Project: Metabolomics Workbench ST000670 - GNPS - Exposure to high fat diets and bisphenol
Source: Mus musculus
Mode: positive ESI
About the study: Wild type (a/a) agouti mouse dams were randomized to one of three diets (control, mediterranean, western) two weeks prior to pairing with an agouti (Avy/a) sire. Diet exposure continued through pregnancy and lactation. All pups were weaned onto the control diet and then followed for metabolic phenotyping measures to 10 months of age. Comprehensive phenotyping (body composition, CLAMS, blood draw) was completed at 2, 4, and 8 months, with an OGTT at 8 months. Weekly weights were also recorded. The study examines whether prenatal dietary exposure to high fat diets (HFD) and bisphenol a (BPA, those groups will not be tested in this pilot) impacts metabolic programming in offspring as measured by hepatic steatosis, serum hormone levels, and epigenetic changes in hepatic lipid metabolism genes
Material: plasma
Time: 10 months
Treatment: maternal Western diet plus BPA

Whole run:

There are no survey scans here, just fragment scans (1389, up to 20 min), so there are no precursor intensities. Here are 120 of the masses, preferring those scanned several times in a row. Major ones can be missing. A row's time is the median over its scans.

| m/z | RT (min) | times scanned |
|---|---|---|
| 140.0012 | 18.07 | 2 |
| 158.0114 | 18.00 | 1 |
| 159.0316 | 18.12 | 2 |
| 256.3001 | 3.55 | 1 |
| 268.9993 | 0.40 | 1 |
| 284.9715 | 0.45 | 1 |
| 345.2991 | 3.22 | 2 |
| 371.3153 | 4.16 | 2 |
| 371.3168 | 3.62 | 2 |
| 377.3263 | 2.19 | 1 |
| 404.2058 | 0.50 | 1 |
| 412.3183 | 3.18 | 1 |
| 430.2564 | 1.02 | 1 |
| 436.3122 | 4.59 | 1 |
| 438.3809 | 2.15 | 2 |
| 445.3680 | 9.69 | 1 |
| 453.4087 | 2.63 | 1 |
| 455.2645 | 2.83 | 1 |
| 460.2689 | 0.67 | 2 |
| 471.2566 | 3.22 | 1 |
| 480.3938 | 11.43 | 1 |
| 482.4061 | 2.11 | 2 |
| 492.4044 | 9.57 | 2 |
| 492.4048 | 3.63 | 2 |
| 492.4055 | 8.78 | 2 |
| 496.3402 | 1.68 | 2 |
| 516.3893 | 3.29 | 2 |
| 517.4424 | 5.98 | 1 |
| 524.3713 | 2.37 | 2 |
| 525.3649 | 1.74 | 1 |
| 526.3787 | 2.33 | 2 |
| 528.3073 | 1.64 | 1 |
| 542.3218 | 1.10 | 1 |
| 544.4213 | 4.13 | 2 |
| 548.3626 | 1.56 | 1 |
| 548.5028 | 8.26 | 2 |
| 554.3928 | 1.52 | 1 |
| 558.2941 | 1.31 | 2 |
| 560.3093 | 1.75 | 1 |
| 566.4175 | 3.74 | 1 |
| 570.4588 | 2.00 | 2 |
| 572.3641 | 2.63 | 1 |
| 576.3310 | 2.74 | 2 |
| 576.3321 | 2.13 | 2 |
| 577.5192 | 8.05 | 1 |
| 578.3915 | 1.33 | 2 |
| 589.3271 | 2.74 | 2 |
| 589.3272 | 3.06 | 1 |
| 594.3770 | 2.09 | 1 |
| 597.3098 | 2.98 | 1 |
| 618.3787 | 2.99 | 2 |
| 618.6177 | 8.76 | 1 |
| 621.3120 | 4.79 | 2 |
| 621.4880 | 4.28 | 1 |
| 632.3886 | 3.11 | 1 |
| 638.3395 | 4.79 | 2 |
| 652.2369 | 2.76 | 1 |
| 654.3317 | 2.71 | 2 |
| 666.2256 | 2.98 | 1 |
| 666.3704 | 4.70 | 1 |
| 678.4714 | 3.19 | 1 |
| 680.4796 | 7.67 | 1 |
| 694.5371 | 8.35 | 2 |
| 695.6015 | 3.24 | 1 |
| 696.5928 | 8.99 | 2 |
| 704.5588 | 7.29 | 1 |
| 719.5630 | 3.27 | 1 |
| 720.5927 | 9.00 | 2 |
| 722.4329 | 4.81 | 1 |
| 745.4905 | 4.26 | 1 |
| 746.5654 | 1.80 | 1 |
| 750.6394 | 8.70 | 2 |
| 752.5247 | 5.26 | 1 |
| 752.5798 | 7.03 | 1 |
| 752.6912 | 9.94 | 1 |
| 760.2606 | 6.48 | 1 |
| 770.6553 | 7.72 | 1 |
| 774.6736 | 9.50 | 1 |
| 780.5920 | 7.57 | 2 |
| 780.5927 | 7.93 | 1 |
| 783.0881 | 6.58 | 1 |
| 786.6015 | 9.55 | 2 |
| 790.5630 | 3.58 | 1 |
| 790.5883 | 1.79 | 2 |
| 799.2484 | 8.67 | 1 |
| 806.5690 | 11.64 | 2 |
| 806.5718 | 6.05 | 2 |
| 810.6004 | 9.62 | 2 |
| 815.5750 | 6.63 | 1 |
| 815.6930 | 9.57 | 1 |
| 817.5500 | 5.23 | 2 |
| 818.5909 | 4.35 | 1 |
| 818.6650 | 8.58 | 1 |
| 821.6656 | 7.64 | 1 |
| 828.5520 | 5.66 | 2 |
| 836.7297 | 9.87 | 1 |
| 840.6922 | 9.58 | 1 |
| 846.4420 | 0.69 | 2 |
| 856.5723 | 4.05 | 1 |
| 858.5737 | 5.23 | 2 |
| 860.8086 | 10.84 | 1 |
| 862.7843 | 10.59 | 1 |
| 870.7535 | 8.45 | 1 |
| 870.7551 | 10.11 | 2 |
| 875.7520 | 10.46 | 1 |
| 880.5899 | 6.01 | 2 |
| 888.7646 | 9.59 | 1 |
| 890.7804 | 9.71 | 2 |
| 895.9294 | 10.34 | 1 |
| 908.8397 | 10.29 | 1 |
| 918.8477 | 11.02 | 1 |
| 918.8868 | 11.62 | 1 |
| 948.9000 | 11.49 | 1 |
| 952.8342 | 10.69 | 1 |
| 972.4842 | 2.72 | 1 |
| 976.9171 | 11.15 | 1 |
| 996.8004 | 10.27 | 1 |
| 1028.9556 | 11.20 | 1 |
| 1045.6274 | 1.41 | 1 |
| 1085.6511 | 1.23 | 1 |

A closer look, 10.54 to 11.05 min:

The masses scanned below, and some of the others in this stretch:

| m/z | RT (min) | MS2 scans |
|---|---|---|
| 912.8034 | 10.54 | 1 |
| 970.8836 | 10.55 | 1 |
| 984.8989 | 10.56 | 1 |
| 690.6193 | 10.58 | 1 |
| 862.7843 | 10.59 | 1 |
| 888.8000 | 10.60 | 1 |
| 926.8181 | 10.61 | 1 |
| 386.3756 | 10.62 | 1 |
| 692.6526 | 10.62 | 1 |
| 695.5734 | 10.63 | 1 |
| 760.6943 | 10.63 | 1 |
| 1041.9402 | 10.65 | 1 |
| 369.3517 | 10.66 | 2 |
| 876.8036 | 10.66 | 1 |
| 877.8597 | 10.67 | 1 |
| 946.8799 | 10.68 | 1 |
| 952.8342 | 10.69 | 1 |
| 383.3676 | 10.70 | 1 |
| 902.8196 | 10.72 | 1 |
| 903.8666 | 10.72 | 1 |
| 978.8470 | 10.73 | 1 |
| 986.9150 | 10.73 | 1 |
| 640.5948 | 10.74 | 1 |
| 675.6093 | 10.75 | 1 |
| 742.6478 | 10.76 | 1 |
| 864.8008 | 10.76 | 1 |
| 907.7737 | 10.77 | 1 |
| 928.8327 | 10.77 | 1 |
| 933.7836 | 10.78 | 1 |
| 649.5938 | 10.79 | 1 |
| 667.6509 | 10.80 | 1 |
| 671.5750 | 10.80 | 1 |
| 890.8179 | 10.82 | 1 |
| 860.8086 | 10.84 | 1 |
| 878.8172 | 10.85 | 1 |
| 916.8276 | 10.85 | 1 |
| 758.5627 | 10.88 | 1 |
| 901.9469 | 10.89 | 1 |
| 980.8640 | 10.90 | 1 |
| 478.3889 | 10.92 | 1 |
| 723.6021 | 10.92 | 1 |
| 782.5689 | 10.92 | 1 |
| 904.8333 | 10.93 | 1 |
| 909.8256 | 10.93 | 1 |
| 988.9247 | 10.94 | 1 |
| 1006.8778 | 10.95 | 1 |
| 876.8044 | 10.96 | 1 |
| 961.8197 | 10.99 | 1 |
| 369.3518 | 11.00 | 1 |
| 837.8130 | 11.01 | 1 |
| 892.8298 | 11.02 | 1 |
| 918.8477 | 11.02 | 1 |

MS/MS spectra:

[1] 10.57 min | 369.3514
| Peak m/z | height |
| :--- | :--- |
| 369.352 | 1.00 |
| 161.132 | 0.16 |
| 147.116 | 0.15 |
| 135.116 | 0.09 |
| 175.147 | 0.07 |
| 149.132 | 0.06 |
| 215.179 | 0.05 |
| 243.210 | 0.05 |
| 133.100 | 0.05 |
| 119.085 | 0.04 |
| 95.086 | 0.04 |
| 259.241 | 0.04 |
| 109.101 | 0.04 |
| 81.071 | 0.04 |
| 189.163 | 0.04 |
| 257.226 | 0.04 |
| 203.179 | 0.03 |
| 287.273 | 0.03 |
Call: Ion formula C27H45+; adduct and structure open.
Peak formulas, by exact mass: 81.071 = C6H9+; 95.086 = C7H11+; 109.101 = C8H13+; 119.085 = C9H11+; 133.100 = C10H13+; 135.116 = C10H15+; 147.116 = C11H15+; 149.132 = C11H17+; 161.132 = C12H17+; 175.147 = C13H19+ (loss of C14H26); 189.163 = C14H21+ (loss of C13H24); 203.179 = C15H23+ (loss of C12H22); 215.179 = C16H23+ (loss of C11H22); 243.210 = C18H27+ (loss of C9H18); 257.226 = C19H29+ (loss of C8H16); 259.241 = C19H31+ (loss of C8H14); 287.273 = C21H35+ (loss of C6H10); 369.352 = C27H45+ (precursor)

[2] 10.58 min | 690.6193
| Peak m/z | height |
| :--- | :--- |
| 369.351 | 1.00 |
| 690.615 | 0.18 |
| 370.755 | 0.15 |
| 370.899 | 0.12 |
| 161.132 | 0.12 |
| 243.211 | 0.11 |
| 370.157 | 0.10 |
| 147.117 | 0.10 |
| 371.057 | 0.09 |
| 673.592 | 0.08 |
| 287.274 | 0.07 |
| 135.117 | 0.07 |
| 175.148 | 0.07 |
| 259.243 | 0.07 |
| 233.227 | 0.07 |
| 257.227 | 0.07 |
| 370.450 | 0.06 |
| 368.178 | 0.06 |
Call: [M+NH4]+ of CE 20:4, C47H76O2 (rule-based lipid annotation).
Peak formulas, by exact mass: 135.117 = C10H15+; 147.117 = C11H15+; 161.132 = C12H17+; 175.148 = C13H19+; 233.227 = C17H29+; 243.211 = C18H27+; 257.227 = C19H29+; 259.243 = C19H31+; 287.274 = C21H35+; 369.351 = C27H45+; 673.592 = C47H77O2+ (loss of NH3); 690.615 = C47H80NO2+ (precursor)

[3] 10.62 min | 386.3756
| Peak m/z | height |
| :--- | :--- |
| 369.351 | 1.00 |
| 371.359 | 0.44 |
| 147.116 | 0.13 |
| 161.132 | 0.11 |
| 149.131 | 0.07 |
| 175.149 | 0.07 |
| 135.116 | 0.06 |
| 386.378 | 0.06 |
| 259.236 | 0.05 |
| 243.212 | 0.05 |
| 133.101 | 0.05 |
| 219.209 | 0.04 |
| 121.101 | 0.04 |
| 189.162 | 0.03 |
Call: Ion formula C27H48N+; adduct and structure open.
Peak formulas, by exact mass: 133.101 = C10H13+; 135.116 = C10H15+; 147.116 = C11H15+; 161.132 = C12H17+; 175.149 = C13H19+; 219.209 = C16H27+ (loss of C11H21N); 243.212 = C18H27+ (loss of C9H21N); 369.351 = C27H45+ (loss of NH3); 386.378 = C27H48N+ (precursor)

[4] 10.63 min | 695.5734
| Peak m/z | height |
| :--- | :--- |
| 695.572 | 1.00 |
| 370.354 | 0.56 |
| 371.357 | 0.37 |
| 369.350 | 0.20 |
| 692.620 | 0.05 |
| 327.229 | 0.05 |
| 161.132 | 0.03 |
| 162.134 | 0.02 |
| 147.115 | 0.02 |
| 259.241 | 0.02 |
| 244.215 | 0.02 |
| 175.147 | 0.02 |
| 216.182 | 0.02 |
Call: Elutes with scan 2, and together they fit one molecule, C47H76O2, as [M+NH4]+ there and [M+Na]+ here. Tentatively the lipid CE 20:4 (C47H76O2, [M+Na]+).
Peak formulas, by exact mass: 161.132 = C12H17+; 695.572 = C47H76NaO2+ (precursor)

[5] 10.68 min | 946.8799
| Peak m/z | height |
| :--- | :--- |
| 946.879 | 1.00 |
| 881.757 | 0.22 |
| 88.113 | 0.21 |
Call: Ion formula probably C60H116NO6+. A better scan would help confirm this.

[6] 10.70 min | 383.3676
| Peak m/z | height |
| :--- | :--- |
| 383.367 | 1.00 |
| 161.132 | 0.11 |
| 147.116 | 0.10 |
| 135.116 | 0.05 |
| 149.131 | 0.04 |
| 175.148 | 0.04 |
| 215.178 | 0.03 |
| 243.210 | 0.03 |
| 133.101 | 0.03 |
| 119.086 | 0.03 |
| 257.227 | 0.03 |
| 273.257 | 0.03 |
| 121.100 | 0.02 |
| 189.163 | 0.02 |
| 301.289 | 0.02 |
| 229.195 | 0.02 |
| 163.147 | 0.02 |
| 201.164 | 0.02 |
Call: Ion formula C28H47+; adduct and structure open.
Peak formulas, by exact mass: 119.086 = C9H11+; 121.100 = C9H13+; 133.101 = C10H13+; 135.116 = C10H15+; 147.116 = C11H15+; 149.131 = C11H17+; 161.132 = C12H17+; 163.147 = C12H19+; 175.148 = C13H19+; 189.163 = C14H21+ (loss of C14H26); 201.164 = C15H21+ (loss of C13H26); 215.178 = C16H23+ (loss of C12H24); 229.195 = C17H25+ (loss of C11H22); 243.210 = C18H27+ (loss of C10H20); 257.227 = C19H29+ (loss of C9H18); 273.257 = C20H33+ (loss of C8H14); 301.289 = C22H37+ (loss of C6H10); 383.367 = C28H47+ (precursor)

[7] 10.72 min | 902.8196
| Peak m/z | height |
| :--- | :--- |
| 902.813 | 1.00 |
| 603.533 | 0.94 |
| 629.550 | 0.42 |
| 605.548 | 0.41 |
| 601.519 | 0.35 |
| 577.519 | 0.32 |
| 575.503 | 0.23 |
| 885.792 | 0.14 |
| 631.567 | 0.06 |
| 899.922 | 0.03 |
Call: triacylglycerol; TG 54:3; C57H104O6; [M+NH4]+.
Peak formulas, by exact mass: 575.503 = C37H67O4+; 577.519 = C37H69O4+; 601.519 = C39H69O4+; 603.533 = C39H71O4+; 605.548 = C39H73O4+; 629.550 = C41H73O4+; 631.567 = C41H75O4+; 885.792 = C57H105O6+ (loss of NH3); 902.813 = C57H108NO6+ (precursor)

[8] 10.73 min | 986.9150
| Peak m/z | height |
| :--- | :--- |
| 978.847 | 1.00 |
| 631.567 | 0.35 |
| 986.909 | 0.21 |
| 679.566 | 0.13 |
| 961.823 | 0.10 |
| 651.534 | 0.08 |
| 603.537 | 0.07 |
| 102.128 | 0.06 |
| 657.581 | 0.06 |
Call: Ion formula C63H120NO6+; adduct and structure open. A better scan would help confirm this. Some main peaks are unassigned, so the spectrum may be mixed.

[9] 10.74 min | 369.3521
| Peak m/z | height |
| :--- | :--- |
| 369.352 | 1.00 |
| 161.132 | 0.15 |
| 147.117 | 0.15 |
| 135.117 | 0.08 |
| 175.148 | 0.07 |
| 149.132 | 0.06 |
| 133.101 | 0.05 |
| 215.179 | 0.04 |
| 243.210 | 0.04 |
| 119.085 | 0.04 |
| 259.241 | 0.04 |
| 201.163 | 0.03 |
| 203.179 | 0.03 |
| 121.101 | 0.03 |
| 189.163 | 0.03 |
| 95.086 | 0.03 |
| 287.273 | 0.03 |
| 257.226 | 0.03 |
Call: Ion formula C27H45+; adduct and structure open.
Peak formulas, by exact mass: 95.086 = C7H11+; 119.085 = C9H11+; 121.101 = C9H13+; 133.101 = C10H13+; 135.117 = C10H15+; 147.117 = C11H15+; 149.132 = C11H17+; 161.132 = C12H17+; 175.148 = C13H19+ (loss of C14H26); 189.163 = C14H21+ (loss of C13H24); 201.163 = C15H21+ (loss of C12H24); 203.179 = C15H23+ (loss of C12H22); 215.179 = C16H23+ (loss of C11H22); 243.210 = C18H27+ (loss of C9H18); 257.226 = C19H29+ (loss of C8H16); 259.241 = C19H31+ (loss of C8H14); 287.273 = C21H35+ (loss of C6H10); 369.352 = C27H45+ (precursor)

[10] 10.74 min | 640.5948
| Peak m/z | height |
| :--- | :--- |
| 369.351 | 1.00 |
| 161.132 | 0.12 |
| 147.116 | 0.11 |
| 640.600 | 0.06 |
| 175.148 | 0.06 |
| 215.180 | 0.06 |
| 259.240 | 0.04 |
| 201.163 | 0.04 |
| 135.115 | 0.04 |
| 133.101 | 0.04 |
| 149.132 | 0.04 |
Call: By mass alone: 161.132 C12H17+, 147.116 C11H15+.

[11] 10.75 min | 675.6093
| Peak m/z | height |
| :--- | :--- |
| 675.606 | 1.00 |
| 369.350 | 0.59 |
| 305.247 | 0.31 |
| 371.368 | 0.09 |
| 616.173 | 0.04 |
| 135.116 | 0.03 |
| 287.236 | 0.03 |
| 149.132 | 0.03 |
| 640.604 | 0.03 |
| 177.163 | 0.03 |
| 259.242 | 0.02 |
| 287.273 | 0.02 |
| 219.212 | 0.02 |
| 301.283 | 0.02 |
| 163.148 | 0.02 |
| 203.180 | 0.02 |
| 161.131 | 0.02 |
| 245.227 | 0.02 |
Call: Ion formula probably C47H79O2+.
Peak formulas, by exact mass: 135.116 = C10H15+; 149.132 = C11H17+; 177.163 = C13H21+; 259.242 = C19H31+; 287.236 = C20H31O+; 287.273 = C21H35+; 305.247 = C20H33O2+; 369.350 = C27H45+; 371.368 = C27H47+; 675.606 = C47H79O2+ (precursor)

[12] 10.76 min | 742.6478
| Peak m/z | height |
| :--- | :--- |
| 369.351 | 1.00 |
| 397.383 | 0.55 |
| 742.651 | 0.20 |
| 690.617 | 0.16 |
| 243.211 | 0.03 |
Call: CE 24:6, C51H80O2, [M+NH4]+; cholesteryl ester by its class-specific fragments.
Peak formulas, by exact mass: 369.351 = C27H45+; 397.383 = C29H49+; 690.617 = C47H80NO2+ (loss of C4H4); 742.651 = C51H84NO2+ (precursor)

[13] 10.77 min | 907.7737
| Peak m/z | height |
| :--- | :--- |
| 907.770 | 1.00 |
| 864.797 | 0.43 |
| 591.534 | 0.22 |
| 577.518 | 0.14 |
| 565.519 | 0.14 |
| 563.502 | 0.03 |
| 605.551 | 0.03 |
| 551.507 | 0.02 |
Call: Elutes with scan 7, and the two masses fit one molecule, C57H104O6, as [M+NH4]+ there and [M+Na]+ here. That would make the ion C57H104NaO6+.

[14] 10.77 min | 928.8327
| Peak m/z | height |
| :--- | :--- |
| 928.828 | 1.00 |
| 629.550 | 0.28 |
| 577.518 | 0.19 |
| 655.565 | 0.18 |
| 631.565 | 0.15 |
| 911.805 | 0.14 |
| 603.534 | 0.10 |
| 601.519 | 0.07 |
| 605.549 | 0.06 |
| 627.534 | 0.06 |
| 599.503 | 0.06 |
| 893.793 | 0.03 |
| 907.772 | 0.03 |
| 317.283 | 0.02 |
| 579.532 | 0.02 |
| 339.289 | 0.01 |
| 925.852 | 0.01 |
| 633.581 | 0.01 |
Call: Level 3: TG 56:4 | C59H106O6 | [M+NH4]+.
Peak formulas, by exact mass: 317.283 = C22H37O+; 339.289 = C21H39O3+; 577.518 = C37H69O4+; 579.532 = C37H71O4+; 599.503 = C39H67O4+; 601.519 = C39H69O4+; 603.534 = C39H71O4+; 605.549 = C39H73O4+; 627.534 = C41H71O4+; 629.550 = C41H73O4+; 631.565 = C41H75O4+; 655.565 = C43H75O4+; 893.793 = C59H105O5+ (loss of H2O + NH3); 911.805 = C59H107O6+ (loss of NH3); 928.828 = C59H110NO6+ (precursor)

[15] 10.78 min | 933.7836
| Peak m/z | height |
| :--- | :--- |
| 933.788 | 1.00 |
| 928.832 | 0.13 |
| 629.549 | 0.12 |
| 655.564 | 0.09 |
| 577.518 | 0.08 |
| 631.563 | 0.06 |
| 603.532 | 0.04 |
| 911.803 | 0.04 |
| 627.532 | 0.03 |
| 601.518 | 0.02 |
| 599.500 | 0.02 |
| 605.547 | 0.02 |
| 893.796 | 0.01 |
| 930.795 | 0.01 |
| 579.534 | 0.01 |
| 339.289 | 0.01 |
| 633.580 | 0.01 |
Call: Appears at about the same time as scan 14, and the two masses fit one molecule, C59H106O6, as [M+NH4]+ there and [M+Na]+ here. So this ion is probably C59H106NaO6+.

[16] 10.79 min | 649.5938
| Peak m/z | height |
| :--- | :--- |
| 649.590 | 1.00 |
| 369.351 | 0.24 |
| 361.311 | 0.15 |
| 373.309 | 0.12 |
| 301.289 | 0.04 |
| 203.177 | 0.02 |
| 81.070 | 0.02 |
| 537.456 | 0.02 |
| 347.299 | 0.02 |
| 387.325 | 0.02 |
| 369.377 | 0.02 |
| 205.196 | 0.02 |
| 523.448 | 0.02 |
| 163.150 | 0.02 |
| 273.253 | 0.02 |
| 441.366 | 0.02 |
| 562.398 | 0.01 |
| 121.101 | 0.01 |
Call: Tentatively the lipid CE 18:2 (C45H76O2, [M+H]+).
Peak formulas, by exact mass: 81.070 = C6H9+; 121.101 = C9H13+; 205.196 = C15H25+; 301.289 = C22H37+; 361.311 = C24H41O2+; 369.351 = C27H45+; 373.309 = C25H41O2+; 387.325 = C26H43O2+; 523.448 = C36H59O2+ (loss of C9H18); 649.590 = C45H77O2+ (precursor)

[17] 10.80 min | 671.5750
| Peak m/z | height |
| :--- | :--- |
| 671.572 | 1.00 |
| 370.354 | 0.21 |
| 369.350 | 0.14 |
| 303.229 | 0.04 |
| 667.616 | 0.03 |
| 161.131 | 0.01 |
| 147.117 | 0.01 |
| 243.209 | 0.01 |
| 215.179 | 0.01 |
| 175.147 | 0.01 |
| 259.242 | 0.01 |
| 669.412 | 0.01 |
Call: Comes out with scan 16, and together they fit one molecule, C45H76O2, as [M+H]+ there and [M+Na]+ here. Tentatively the lipid CE 18:2 (C45H76O2, [M+Na]+).
Peak formulas, by exact mass: 147.117 = C11H15+; 161.131 = C12H17+; 303.229 = C18H32NaO2+; 671.572 = C45H76NaO2+ (precursor)

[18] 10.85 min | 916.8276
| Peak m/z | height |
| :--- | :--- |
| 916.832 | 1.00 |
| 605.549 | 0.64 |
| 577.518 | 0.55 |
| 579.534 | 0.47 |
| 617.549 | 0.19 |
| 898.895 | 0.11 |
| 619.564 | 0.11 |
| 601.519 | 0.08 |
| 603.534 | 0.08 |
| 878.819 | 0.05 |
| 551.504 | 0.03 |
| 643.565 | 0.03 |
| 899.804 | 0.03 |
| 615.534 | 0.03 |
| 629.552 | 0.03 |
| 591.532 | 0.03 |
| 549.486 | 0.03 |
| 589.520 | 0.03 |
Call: C58H110NO6+; most likely C58H106O6 as [M+NH4]+. No structure assigned.
Peak formulas, by exact mass: 549.486 = C35H65O4+; 551.504 = C35H67O4+; 577.518 = C37H69O4+; 579.534 = C37H71O4+; 591.532 = C38H71O4+; 601.519 = C39H69O4+; 603.534 = C39H71O4+; 605.549 = C39H73O4+; 615.534 = C40H71O4+; 617.549 = C40H73O4+; 619.564 = C40H75O4+; 629.552 = C41H73O4+; 643.565 = C42H75O4+; 878.819 = C55H108NO6+ (loss of C3H2); 899.804 = C58H107O6+ (loss of NH3); 916.832 = C58H110NO6+ (precursor)

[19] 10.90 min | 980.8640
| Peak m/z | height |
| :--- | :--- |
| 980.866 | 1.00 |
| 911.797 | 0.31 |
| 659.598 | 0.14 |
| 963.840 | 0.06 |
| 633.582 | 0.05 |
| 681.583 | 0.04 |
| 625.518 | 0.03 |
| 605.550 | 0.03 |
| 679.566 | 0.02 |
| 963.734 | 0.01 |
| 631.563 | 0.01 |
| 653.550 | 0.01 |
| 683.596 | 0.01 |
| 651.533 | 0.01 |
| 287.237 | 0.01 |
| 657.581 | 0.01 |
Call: Ion formula C63H114NO6+; adduct and structure open.
Peak formulas, by exact mass: 605.550 = C39H73O4+; 625.518 = C41H69O4+; 631.563 = C41H75O4+; 633.582 = C41H77O4+; 659.598 = C43H79O4+; 679.566 = C45H75O4+; 681.583 = C45H77O4+; 911.797 = C58H105NO6+•; 963.840 = C63H111O6+ (loss of NH3); 980.866 = C63H114NO6+ (precursor)

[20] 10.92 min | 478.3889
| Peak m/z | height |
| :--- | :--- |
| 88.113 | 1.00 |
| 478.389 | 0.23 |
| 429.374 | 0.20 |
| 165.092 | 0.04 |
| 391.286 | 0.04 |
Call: Ion formula probably C29H52NO4+.
Peak formulas, by exact mass: 88.113 = C5H14N+; 165.092 = C10H13O2+; 391.286 = C24H39O4+ (loss of C5H13N); 478.389 = C29H52NO4+ (precursor)

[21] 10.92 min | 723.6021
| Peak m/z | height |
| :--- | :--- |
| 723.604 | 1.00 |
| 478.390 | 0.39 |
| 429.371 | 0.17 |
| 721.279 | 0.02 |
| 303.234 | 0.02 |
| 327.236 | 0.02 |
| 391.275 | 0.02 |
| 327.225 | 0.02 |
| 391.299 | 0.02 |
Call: Ion formula probably C49H80NaO2+. Another ion of the same compound would help confirm this.

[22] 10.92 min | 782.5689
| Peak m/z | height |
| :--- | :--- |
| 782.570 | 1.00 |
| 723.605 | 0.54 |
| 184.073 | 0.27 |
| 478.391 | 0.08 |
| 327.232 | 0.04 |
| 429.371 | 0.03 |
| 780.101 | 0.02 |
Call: Ion formula C44H81NO8P+; adduct and structure open.

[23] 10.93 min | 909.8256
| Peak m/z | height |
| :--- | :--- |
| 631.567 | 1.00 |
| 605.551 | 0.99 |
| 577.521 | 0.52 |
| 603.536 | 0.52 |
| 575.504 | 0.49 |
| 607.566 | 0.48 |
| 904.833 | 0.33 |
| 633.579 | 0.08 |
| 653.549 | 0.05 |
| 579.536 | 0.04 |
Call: Ion formula probably C58H110NaO5+.
Peak formulas, by exact mass: 577.521 = C37H69O4+; 653.549 = C41H74NaO4+

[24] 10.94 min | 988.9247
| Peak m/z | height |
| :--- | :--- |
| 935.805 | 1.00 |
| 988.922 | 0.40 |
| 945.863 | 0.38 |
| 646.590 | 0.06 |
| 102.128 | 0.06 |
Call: Ion formula probably C63H122NO6+.

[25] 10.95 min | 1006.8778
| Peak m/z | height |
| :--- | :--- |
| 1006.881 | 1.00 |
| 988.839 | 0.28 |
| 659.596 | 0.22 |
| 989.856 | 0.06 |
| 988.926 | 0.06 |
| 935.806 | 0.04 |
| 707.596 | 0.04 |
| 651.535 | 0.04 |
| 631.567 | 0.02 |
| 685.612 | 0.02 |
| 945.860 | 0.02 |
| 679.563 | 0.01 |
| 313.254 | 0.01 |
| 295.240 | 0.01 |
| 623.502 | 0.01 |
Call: Lipid: TG 62:7 (C65H112O6, [M+NH4]+).
Peak formulas, by exact mass: 313.254 = C22H33O+; 631.567 = C41H75O4+; 651.535 = C43H71O4+; 659.596 = C43H79O4+; 679.563 = C45H75O4+; 685.612 = C45H81O4+; 707.596 = C47H79O4+; 935.806 = C61H107O6+ (loss of C4H9N); 945.860 = C64H113O4+ (loss of CH3NO2); 988.839 = C65H112O6+•; 989.856 = C65H113O6+ (loss of NH3); 1006.881 = C65H116NO6+ (precursor)

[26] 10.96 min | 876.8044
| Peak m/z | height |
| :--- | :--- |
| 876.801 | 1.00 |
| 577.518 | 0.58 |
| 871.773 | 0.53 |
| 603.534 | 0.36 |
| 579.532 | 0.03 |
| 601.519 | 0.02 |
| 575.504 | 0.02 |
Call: Level 3: TG 52:2 | C55H102O6 | [M+NH4]+.
Peak formulas, by exact mass: 577.518 = C37H69O4+; 579.532 = C37H71O4+; 603.534 = C39H71O4+; 876.801 = C55H106NO6+ (precursor)

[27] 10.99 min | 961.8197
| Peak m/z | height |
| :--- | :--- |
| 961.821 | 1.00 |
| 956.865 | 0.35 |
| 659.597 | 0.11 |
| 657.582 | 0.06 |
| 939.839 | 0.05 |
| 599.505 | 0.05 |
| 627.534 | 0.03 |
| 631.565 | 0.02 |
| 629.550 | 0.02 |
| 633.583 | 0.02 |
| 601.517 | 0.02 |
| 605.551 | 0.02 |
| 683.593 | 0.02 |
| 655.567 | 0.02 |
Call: Ion formula probably C61H110NaO6+.

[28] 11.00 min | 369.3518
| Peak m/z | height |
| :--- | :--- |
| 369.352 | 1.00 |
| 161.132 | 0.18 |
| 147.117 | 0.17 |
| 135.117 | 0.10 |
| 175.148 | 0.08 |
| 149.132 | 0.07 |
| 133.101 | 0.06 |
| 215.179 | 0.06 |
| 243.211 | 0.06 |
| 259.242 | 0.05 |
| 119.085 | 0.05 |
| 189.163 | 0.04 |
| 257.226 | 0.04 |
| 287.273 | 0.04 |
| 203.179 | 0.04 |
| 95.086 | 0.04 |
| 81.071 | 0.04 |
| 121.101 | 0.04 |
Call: Ion formula C27H45+; adduct and structure open.
Peak formulas, by exact mass: 95.086 = C7H11+; 119.085 = C9H11+; 121.101 = C9H13+; 133.101 = C10H13+; 135.117 = C10H15+; 147.117 = C11H15+; 149.132 = C11H17+; 161.132 = C12H17+; 175.148 = C13H19+ (loss of C14H26); 189.163 = C14H21+ (loss of C13H24); 203.179 = C15H23+ (loss of C12H22); 215.179 = C16H23+ (loss of C11H22); 243.211 = C18H27+ (loss of C9H18); 257.226 = C19H29+ (loss of C8H16); 259.242 = C19H31+ (loss of C8H14); 287.273 = C21H35+ (loss of C6H10); 369.352 = C27H45+ (precursor)

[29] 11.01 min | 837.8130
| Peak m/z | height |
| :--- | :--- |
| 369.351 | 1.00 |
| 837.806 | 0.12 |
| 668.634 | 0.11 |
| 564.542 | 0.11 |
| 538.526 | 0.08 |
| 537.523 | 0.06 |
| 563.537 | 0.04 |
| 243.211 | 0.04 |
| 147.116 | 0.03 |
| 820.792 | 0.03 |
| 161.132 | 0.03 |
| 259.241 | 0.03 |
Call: Ion formula probably C53H106NO5+.

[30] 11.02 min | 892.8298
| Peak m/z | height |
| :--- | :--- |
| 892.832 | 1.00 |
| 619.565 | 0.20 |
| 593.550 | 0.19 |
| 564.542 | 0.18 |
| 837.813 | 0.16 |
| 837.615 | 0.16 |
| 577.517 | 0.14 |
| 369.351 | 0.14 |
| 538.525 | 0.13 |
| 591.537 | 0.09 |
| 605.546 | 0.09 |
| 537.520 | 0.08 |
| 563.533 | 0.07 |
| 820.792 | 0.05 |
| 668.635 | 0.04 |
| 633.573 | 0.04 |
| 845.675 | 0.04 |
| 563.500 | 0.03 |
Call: Ion formula probably C56H110NO6+.
Peak formulas, by exact mass: 369.351 = C27H45+; 537.520 = C35H69O3+; 563.500 = C36H67O4+; 577.517 = C37H69O4+; 591.537 = C38H71O4+; 593.550 = C38H73O4+; 605.546 = C39H73O4+; 619.565 = C40H75O4+; 820.792 = C56H102NO2+; 892.832 = C56H110NO6+ (precursor)

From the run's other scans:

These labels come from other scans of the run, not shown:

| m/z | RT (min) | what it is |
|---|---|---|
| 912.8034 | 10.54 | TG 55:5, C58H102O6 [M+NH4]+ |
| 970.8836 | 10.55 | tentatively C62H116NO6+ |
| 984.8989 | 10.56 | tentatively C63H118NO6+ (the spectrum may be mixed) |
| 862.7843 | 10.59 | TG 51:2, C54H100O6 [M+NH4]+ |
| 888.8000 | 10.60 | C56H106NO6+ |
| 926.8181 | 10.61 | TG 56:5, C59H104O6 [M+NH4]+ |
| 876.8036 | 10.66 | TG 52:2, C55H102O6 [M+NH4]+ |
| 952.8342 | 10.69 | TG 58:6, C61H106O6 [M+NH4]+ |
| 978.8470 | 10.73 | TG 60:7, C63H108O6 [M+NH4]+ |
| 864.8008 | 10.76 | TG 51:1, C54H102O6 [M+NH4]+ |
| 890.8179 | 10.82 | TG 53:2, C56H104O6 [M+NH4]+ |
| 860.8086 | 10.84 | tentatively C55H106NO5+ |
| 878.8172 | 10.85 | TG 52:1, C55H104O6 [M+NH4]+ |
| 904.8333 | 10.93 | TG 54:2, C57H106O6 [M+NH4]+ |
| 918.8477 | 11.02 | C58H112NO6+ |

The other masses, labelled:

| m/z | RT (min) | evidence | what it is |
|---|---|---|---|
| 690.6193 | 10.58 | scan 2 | CE 20:4, C47H76O2 [M+NH4]+ |
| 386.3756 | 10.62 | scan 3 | C27H48N+ |
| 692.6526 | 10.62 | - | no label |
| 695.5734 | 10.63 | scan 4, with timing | probably [M+Na]+ of the molecule that gives 690.6193 (CE 20:4) |
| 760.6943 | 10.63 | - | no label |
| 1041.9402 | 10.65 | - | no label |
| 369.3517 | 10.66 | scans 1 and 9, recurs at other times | C27H45+ (perhaps background, or a peak's tail) |
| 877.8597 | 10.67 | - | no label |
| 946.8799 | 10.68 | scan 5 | tentatively C60H116NO6+ |
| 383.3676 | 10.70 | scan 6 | C28H47+ |
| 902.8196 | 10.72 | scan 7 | TG 54:3, C57H104O6 [M+NH4]+ |
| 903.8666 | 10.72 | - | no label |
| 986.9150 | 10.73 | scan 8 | probably C63H120NO6+ (the spectrum may be mixed) |
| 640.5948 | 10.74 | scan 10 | no label |
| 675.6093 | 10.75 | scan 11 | tentatively C47H79O2+ |
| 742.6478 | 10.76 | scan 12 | CE 24:6, C51H80O2 [M+NH4]+ |
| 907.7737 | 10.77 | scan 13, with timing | probably [M+Na]+ of the molecule that gives 902.8196 (TG 54:3) |
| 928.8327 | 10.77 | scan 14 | TG 56:4, C59H106O6 [M+NH4]+ |
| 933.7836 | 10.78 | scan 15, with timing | probably [M+Na]+ of the molecule that gives 928.8327 (TG 56:4) |
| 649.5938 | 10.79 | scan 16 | tentatively CE 18:2, C45H76O2 [M+H]+ |
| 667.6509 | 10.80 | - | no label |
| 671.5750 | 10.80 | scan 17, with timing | probably [M+Na]+ of the molecule that gives 649.5938 (tentatively CE 18:2) |
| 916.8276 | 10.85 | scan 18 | probably C58H106O6 [M+NH4]+ |
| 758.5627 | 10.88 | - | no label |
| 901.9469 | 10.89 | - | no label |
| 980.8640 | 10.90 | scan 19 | C63H114NO6+ |
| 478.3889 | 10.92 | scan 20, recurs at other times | tentatively C29H52NO4+ (perhaps background, or a peak's tail) |
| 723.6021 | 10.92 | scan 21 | tentatively C49H80NaO2+ |
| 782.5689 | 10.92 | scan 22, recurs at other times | probably C44H81NO8P+ (perhaps background, or a peak's tail) |
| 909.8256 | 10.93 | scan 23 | tentatively C58H110NaO5+ |
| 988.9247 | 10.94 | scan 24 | tentatively C63H122NO6+ |
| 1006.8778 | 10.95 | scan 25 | TG 62:7, C65H112O6 [M+NH4]+ |
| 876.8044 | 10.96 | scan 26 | TG 52:2, C55H102O6 [M+NH4]+ |
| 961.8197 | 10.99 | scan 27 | tentatively C61H110NaO6+ |
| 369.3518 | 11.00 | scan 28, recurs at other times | C27H45+ (perhaps background, or a peak's tail) |
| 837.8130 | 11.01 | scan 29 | perhaps an isotope peak of C53H106NO5+ |
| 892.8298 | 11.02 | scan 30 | tentatively C56H110NO6+ |

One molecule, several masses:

- At 10.58 min, 2 masses probably come from one molecule, CE 20:4 (C47H76O2): 690.6193 [M+NH4]+ and 695.5734 [M+Na]+.
- At 10.72 min, 2 masses probably come from one molecule, TG 54:3 (C57H104O6): 902.8196 [M+NH4]+ and 907.7737 [M+Na]+.
- At 10.77 min, 2 masses probably come from one molecule, TG 56:4 (C59H106O6): 928.8327 [M+NH4]+ and 933.7836 [M+Na]+.
- At 10.79 min, 2 masses probably come from one molecule, tentatively CE 18:2 (C45H76O2): 649.5938 [M+H]+ and 671.5750 [M+Na]+.